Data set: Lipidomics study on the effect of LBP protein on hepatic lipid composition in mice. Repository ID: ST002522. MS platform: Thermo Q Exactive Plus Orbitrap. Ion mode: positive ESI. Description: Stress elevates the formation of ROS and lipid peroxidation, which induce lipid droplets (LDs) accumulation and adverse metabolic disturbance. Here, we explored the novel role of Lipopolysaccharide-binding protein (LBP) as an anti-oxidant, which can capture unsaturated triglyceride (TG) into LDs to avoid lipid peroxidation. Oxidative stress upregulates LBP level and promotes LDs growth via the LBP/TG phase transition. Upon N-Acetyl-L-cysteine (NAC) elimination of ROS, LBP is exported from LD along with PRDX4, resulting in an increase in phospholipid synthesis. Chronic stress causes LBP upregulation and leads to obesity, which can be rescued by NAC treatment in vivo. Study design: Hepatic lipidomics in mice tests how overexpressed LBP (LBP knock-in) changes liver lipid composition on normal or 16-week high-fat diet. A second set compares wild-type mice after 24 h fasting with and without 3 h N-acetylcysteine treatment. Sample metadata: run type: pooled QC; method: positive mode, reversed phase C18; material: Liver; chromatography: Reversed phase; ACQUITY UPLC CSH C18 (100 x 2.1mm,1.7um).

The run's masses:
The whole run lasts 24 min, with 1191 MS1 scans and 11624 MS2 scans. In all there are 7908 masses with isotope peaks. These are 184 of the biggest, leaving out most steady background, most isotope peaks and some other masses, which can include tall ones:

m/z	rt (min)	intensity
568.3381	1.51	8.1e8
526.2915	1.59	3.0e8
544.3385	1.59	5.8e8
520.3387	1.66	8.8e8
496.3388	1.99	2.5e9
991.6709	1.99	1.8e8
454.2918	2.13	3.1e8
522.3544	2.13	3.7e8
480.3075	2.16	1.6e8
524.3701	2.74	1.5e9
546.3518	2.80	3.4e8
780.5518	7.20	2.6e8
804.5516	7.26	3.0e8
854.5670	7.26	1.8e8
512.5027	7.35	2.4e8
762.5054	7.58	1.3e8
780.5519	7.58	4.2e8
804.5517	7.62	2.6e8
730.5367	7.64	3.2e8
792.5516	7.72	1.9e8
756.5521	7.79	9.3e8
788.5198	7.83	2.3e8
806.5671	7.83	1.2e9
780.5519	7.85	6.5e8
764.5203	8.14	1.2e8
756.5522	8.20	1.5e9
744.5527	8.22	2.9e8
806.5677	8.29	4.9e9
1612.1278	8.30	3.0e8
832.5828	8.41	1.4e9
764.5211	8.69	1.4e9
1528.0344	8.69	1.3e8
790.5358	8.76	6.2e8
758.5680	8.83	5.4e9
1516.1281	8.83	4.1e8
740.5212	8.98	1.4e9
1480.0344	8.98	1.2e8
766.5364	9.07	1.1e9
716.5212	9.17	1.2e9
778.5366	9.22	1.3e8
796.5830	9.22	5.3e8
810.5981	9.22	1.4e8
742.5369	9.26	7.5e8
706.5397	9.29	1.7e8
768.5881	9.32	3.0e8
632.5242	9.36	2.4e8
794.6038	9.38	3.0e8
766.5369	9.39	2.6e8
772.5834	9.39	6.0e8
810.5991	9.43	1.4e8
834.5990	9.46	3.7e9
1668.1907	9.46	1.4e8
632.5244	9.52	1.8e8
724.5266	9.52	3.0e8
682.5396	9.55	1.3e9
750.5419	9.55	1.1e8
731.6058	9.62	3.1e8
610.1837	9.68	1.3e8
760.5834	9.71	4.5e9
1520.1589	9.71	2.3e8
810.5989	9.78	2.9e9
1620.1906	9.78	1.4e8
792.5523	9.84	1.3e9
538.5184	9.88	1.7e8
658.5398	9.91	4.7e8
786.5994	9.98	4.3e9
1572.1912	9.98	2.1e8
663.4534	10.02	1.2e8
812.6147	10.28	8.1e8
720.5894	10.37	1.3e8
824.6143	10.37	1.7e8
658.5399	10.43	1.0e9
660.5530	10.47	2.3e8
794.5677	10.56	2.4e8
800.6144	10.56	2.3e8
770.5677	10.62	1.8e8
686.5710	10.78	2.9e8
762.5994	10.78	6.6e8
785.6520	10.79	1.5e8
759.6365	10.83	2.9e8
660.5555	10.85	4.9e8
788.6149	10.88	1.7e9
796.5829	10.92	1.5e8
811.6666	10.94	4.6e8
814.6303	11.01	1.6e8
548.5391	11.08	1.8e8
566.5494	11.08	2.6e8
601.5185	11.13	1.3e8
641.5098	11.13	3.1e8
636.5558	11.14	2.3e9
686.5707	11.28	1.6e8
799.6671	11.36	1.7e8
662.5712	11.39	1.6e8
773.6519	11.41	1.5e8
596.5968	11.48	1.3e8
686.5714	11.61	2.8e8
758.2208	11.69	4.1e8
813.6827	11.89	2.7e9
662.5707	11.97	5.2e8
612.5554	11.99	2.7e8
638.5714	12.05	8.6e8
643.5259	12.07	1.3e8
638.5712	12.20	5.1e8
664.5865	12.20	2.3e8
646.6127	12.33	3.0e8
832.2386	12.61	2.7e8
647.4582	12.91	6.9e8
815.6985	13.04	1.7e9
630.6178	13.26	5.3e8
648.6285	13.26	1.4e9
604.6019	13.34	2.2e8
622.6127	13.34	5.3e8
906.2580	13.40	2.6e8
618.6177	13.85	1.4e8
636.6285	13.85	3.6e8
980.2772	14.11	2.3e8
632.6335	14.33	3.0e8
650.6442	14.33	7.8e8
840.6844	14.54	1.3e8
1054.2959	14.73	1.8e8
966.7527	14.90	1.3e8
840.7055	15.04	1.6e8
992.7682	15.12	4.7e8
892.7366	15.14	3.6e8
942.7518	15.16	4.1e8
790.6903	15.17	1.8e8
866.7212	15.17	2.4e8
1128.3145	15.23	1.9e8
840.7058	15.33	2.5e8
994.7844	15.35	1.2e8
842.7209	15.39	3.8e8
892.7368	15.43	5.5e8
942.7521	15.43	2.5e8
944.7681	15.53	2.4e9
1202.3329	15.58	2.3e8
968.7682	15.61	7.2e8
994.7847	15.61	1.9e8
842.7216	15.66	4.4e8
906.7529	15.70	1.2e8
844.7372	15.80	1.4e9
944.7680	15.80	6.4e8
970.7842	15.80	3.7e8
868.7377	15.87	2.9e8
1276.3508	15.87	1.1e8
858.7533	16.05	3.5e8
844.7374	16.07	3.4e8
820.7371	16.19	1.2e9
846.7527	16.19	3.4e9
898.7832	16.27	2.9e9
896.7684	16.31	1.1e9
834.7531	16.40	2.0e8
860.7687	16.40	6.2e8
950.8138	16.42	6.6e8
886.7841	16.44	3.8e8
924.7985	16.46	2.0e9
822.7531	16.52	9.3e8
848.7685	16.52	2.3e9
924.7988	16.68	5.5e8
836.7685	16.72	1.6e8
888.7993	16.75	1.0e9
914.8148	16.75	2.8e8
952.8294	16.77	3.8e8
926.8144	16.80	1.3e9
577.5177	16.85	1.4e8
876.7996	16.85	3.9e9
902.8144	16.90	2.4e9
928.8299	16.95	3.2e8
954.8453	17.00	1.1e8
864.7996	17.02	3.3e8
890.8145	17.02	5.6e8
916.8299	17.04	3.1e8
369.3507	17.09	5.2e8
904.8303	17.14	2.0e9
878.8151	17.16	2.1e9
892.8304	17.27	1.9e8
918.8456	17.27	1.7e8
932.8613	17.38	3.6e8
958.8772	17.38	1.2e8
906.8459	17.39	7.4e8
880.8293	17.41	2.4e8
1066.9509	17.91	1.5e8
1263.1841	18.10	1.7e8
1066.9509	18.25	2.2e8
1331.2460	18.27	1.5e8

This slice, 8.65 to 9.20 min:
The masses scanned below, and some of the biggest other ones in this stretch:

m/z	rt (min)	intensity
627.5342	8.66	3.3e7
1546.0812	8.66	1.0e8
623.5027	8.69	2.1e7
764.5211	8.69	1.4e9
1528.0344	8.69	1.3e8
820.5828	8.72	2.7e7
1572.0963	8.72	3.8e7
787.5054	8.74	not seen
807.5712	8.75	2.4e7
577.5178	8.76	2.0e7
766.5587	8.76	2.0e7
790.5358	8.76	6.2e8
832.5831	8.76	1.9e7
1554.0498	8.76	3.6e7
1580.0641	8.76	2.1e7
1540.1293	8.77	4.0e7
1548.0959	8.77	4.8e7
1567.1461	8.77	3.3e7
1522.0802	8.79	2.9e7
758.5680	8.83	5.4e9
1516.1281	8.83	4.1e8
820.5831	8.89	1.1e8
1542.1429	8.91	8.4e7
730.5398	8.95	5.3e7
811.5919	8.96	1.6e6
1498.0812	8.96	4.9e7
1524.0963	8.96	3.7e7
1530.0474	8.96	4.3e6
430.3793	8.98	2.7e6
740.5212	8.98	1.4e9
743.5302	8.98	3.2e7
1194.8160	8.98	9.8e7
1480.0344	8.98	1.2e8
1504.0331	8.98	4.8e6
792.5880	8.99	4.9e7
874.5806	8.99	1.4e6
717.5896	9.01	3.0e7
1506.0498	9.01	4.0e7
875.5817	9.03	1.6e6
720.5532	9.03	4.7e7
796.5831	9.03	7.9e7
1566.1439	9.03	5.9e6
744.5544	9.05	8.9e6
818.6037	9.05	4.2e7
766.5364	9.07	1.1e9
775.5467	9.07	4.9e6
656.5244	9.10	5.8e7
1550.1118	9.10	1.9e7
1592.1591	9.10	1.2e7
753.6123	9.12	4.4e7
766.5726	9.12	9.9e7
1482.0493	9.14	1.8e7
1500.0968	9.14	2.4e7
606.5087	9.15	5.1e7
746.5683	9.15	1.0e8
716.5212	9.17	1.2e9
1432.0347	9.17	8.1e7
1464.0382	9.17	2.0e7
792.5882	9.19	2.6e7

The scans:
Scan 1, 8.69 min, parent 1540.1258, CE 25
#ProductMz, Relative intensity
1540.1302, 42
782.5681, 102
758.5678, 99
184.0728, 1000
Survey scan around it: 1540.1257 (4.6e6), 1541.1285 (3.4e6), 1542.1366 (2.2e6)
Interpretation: Best ion formula, uncertain: C86H161N2O16P2+.
Peak assignments:
- 184.0728: C5H15NO4P+
- 1540.1302: C86H161N2O16P2+ (precursor)

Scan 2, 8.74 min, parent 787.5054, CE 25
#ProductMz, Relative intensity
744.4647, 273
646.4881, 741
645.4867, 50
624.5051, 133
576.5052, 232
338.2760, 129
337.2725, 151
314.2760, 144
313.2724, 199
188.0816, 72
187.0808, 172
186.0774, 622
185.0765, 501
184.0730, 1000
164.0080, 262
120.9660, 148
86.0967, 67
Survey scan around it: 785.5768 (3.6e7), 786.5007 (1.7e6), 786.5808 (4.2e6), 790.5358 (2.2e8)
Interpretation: Losses from the precursor: C2H8NO4P to 646.4881. Small ions: 86.0967 C5H12N+.

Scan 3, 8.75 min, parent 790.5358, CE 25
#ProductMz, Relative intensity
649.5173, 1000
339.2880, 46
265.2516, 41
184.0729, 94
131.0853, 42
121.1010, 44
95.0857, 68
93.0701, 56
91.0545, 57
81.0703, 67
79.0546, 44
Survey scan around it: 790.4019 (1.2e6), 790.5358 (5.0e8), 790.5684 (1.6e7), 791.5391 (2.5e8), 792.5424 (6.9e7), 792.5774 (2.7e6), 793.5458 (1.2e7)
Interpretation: The ion is C45H77NO8P+.

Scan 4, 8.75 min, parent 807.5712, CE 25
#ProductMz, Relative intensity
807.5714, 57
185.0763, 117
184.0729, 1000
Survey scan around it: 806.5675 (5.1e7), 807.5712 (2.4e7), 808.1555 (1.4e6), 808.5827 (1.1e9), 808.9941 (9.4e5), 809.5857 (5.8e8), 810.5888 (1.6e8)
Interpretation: Likely the lipid PC 38:6 (C46H80NO8P, [M+H]+). The selected precursor is its M+1 isotope peak. Confidence 0.88.

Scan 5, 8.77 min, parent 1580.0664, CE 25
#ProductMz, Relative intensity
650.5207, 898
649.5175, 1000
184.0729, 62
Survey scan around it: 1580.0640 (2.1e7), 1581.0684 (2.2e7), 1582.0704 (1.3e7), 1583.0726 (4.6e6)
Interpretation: The ion is C90H153N2O16P2+. Another ion of the same compound would help confirm this. Much of the strong signal is not assigned to this ion.

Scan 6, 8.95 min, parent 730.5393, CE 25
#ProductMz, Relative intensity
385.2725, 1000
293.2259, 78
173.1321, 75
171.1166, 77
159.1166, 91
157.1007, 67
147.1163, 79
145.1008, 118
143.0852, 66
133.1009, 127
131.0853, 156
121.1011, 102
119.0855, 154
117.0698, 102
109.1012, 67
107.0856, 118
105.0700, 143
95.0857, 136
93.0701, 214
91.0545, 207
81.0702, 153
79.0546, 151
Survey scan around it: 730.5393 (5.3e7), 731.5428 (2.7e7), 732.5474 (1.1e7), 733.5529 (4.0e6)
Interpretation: The ion is C47H72NO5+. Confidence 0.92. Class: Glycerolipids.
Peak assignments:
- 79.0546: C6H7+
- 81.0702: C6H9+
- 91.0545: C7H7+
- 93.0701: C7H9+
- 95.0857: C7H11+
- 105.0700: C8H9+
- 107.0856: C8H11+
- 109.1012: C8H13+
- 117.0698: C9H9+
- 119.0855: C9H11+
- 121.1011: C9H13+
- 131.0853: C10H11+
- 133.1009: C10H13+
- 143.0852: C11H11+
- 145.1008: C11H13+
- 147.1163: C11H15+
- 157.1007: C12H13+
- 159.1166: C12H15+
- 171.1166: C13H15+
- 173.1321: C13H17+
- 293.2259: C22H29+

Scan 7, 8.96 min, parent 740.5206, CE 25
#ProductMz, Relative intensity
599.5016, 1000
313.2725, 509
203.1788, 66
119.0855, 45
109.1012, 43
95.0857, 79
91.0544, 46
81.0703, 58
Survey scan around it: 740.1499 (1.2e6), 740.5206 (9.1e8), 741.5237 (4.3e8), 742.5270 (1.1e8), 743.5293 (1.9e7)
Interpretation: PE 36:4, C41H74NO8P, [M+H]+; phosphatidylethanolamine by its class-specific fragments. Only the total of carbons and double bonds is known.
Peak assignments:
- 81.0703: C6H9+
- 91.0544: C7H7+
- 95.0857: C7H11+
- 109.1012: C8H13+
- 119.0855: C9H11+

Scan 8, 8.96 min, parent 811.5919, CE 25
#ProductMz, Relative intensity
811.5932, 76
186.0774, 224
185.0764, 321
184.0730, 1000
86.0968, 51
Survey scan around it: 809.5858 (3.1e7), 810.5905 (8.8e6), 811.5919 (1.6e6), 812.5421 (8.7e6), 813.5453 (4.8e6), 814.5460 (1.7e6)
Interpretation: Best ion formula, uncertain: C45H84N2O8P+. Another ion of the same compound would help confirm this. Confidence 0.76.
Peak assignments:
- 86.0968: C5H12N+
- 184.0730: C5H15NO4P+
- 811.5932: C45H84N2O8P+ (precursor)

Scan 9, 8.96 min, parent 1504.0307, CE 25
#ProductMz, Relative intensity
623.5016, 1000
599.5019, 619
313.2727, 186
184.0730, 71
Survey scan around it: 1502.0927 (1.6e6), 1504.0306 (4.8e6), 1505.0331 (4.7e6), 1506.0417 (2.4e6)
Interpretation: Best ion formula, uncertain: C84H149N2O16P2+. Another ion of the same compound would help confirm this. Much of the strong signal is not assigned to this ion.

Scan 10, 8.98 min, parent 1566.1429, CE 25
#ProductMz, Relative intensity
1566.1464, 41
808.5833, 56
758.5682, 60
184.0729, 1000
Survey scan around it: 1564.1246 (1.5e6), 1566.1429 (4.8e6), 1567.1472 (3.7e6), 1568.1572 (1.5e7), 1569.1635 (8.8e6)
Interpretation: Best ion formula, uncertain: C86H164N2NaO16P2+.

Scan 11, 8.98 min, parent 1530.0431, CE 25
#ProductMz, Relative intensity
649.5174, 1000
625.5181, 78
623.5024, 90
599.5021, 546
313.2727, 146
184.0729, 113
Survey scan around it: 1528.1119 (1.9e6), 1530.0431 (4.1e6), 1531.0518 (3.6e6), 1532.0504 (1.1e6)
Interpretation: Best ion formula, uncertain: C84H152N2NaO16P2+. Another ion of the same compound would help confirm this. Much of the strong signal is not assigned to this ion.

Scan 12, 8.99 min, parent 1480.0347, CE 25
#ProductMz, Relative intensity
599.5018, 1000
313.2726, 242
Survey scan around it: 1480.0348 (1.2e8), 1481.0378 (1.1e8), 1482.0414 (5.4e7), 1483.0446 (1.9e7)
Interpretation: Appears at about the same time as scan 7, and the two masses fit one molecule, C41H74NO8P, as [M+H]+ there and [2M+H]+ here. The ion is then C82H149N2O16P2+.

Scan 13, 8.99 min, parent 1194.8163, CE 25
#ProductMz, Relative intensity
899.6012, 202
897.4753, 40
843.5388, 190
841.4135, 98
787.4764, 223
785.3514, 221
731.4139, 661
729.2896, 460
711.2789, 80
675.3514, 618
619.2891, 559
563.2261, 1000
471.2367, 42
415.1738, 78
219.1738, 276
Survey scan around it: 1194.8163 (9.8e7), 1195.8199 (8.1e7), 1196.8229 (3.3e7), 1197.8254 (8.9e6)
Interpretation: Best ion formula, uncertain: C73H112NO12+. Confidence 0.35.
Peak assignments:
- 471.2367: C27H35O7+
- 675.3514: C40H51O9+
- 729.2896: C41H45O12+
- 731.4139: C44H59O9+
- 785.3514: C45H53O12+
- 787.4764: C48H67O9+
- 843.5388: C52H75O9+
- 899.6012: C56H83O9+

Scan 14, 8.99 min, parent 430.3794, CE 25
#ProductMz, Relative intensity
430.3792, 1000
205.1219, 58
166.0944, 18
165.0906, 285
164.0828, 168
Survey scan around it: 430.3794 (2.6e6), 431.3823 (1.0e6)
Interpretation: Tentative formulas, best first: C27H48N3O+, score 0.24.

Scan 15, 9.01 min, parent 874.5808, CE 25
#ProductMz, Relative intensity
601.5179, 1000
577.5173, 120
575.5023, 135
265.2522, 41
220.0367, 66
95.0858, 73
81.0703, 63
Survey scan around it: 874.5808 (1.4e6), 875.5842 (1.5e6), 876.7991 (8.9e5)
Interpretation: Small ions: 95.0858 C7H11+, 81.0703 C6H9+.

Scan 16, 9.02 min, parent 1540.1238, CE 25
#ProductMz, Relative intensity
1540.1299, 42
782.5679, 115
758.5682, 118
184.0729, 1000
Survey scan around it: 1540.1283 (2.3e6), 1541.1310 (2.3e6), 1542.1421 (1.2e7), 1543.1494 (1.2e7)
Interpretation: Likely the lipid PE 38:3 (C43H80NO8P, [2M+H]+). Another ion of the same compound would help confirm this. Confidence 0.83.
Peak assignments:
- 184.0729: C5H15NO4P+
- 1540.1299: C86H161N2O16P2+ (precursor)

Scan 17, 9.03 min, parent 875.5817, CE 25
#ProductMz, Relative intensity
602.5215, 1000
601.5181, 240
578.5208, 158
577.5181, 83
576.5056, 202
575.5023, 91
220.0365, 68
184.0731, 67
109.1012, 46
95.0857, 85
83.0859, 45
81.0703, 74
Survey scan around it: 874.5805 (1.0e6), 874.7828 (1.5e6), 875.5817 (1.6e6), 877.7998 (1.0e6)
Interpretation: Small ions: 95.0857 C7H11+, 81.0703 C6H9+.

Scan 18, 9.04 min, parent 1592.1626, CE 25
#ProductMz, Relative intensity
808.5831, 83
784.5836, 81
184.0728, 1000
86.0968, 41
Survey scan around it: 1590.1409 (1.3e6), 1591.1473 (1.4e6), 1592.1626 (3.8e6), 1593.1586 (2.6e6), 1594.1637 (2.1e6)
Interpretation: Best ion formula, uncertain: C90H165N2O16P2+.
Peak assignments:
- 86.0968: C5H12N+
- 184.0728: C5H15NO4P+

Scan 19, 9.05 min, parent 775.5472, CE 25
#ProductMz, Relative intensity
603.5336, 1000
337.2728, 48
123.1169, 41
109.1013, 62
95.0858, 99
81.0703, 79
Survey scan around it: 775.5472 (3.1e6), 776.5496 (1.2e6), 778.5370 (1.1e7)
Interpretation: Best ion formula, uncertain: C42H80O10P+.
Peak assignments:
- 81.0703: C6H9+
- 95.0858: C7H11+
- 109.1013: C8H13+
- 123.1169: C9H15+
- 603.5336: C39H71O4+

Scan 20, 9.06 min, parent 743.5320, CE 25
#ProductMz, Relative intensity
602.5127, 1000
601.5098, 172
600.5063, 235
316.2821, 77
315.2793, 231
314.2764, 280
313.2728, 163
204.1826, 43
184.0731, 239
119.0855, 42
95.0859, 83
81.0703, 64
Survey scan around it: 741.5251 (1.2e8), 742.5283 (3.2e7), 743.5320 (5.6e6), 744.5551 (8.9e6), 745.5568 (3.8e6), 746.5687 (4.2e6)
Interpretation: Best ion formula, uncertain: C40H76N2O8P+. Another ion of the same compound would help confirm this.

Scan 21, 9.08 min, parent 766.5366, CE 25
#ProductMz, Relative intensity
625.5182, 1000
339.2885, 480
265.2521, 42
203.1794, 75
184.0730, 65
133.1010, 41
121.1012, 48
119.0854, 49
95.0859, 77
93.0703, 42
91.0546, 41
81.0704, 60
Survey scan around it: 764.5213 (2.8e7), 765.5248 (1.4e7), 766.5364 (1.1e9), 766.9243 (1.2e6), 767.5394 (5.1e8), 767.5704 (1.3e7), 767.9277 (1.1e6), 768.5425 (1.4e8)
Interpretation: The ion is C43H77NO8P+.

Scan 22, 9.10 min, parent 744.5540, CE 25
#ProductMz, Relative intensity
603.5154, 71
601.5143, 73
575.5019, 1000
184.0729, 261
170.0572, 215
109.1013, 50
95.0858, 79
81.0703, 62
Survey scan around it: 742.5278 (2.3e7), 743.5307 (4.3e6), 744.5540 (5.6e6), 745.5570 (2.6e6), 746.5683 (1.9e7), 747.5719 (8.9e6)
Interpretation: The ion is C41H79NO8P+.

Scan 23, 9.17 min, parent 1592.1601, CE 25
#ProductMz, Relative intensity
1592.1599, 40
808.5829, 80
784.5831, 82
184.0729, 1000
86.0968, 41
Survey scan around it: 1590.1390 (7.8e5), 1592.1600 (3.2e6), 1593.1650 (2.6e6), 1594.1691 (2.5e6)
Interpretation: Best ion formula, uncertain: C90H165N2O16P2+.
Peak assignments:
- 86.0968: C5H12N+
- 184.0729: C5H15NO4P+
- 1592.1599: C90H165N2O16P2+ (precursor)

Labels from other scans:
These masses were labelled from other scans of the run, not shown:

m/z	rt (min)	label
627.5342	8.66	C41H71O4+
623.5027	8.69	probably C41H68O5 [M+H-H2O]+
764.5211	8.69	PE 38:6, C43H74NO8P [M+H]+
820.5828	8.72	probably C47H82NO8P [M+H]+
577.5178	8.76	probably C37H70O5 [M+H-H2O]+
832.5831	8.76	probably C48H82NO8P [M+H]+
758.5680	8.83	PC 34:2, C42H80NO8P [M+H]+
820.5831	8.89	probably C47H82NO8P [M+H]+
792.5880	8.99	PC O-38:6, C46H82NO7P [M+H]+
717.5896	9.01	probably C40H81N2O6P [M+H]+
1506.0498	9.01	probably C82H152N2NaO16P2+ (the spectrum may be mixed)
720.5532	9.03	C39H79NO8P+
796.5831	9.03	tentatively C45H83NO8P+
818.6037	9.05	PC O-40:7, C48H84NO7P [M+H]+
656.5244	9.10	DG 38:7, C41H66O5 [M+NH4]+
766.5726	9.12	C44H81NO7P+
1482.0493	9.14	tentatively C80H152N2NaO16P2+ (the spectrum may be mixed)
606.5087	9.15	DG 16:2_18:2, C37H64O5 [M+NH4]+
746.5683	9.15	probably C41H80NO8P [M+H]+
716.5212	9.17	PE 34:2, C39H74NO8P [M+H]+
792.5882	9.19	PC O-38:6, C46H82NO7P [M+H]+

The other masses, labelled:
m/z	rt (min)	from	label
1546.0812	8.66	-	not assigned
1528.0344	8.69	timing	probably [2M+H]+ of the molecule that gives 764.5211 (PE 38:6)
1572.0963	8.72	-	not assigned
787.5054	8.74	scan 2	not assigned
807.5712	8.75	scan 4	perhaps an isotope peak of C46H81NO8P+
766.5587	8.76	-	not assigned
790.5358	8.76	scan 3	probably C45H77NO8P+
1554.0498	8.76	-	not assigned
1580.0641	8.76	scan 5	probably C90H153N2O16P2+ (the spectrum may be mixed)
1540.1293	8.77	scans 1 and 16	likely PE 38:3, C43H80NO8P [2M+H]+
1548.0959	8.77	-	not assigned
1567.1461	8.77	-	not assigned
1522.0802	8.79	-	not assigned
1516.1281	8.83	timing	probably [2M+H]+ of the molecule that gives 758.5680 (PC 34:2)
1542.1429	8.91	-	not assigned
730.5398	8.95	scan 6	C47H72NO5+
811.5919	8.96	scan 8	tentatively C45H84N2O8P+
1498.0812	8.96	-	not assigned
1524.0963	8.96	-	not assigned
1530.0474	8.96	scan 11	tentatively C84H152N2NaO16P2+ (the spectrum may be mixed)
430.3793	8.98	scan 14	not assigned
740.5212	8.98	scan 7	PE 36:4, C41H74NO8P [M+H]+
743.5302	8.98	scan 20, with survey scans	probably an isotope peak of 740.5212, and not the ion that its scan alone suggests
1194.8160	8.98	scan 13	tentatively C73H112NO12+
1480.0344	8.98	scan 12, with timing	probably [2M+H]+ of the molecule that gives 740.5212 (PE 36:4)
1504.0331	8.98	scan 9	tentatively C84H149N2O16P2+ (the spectrum may be mixed)
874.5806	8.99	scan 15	not assigned
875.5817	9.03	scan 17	not assigned
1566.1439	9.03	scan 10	tentatively C86H164N2NaO16P2+
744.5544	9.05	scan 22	probably C41H79NO8P+
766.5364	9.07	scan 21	probably C43H77NO8P+
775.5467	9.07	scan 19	tentatively C42H80O10P+
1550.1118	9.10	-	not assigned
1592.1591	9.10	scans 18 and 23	tentatively C90H165N2O16P2+
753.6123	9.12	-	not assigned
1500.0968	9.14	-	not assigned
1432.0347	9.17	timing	probably [2M+H]+ of the molecule that gives 716.5212 (PE 34:2)
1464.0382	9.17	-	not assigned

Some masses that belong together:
- At 8.69 min, 2 masses probably come from one molecule, PE 38:6 (C43H74NO8P): 764.5211 [M+H]+ and 1528.0344 [2M+H]+.
- At 8.83 min, 2 masses probably come from one molecule, PC 34:2 (C42H80NO8P): 758.5680 [M+H]+ and 1516.1281 [2M+H]+.
- At 8.98 min, 2 masses probably come from one molecule, PE 36:4 (C41H74NO8P): 740.5212 [M+H]+ and 1480.0344 [2M+H]+.
- At 9.17 min, 2 masses probably come from one molecule, PE 34:2 (C39H74NO8P): 716.5212 [M+H]+ and 1432.0347 [2M+H]+.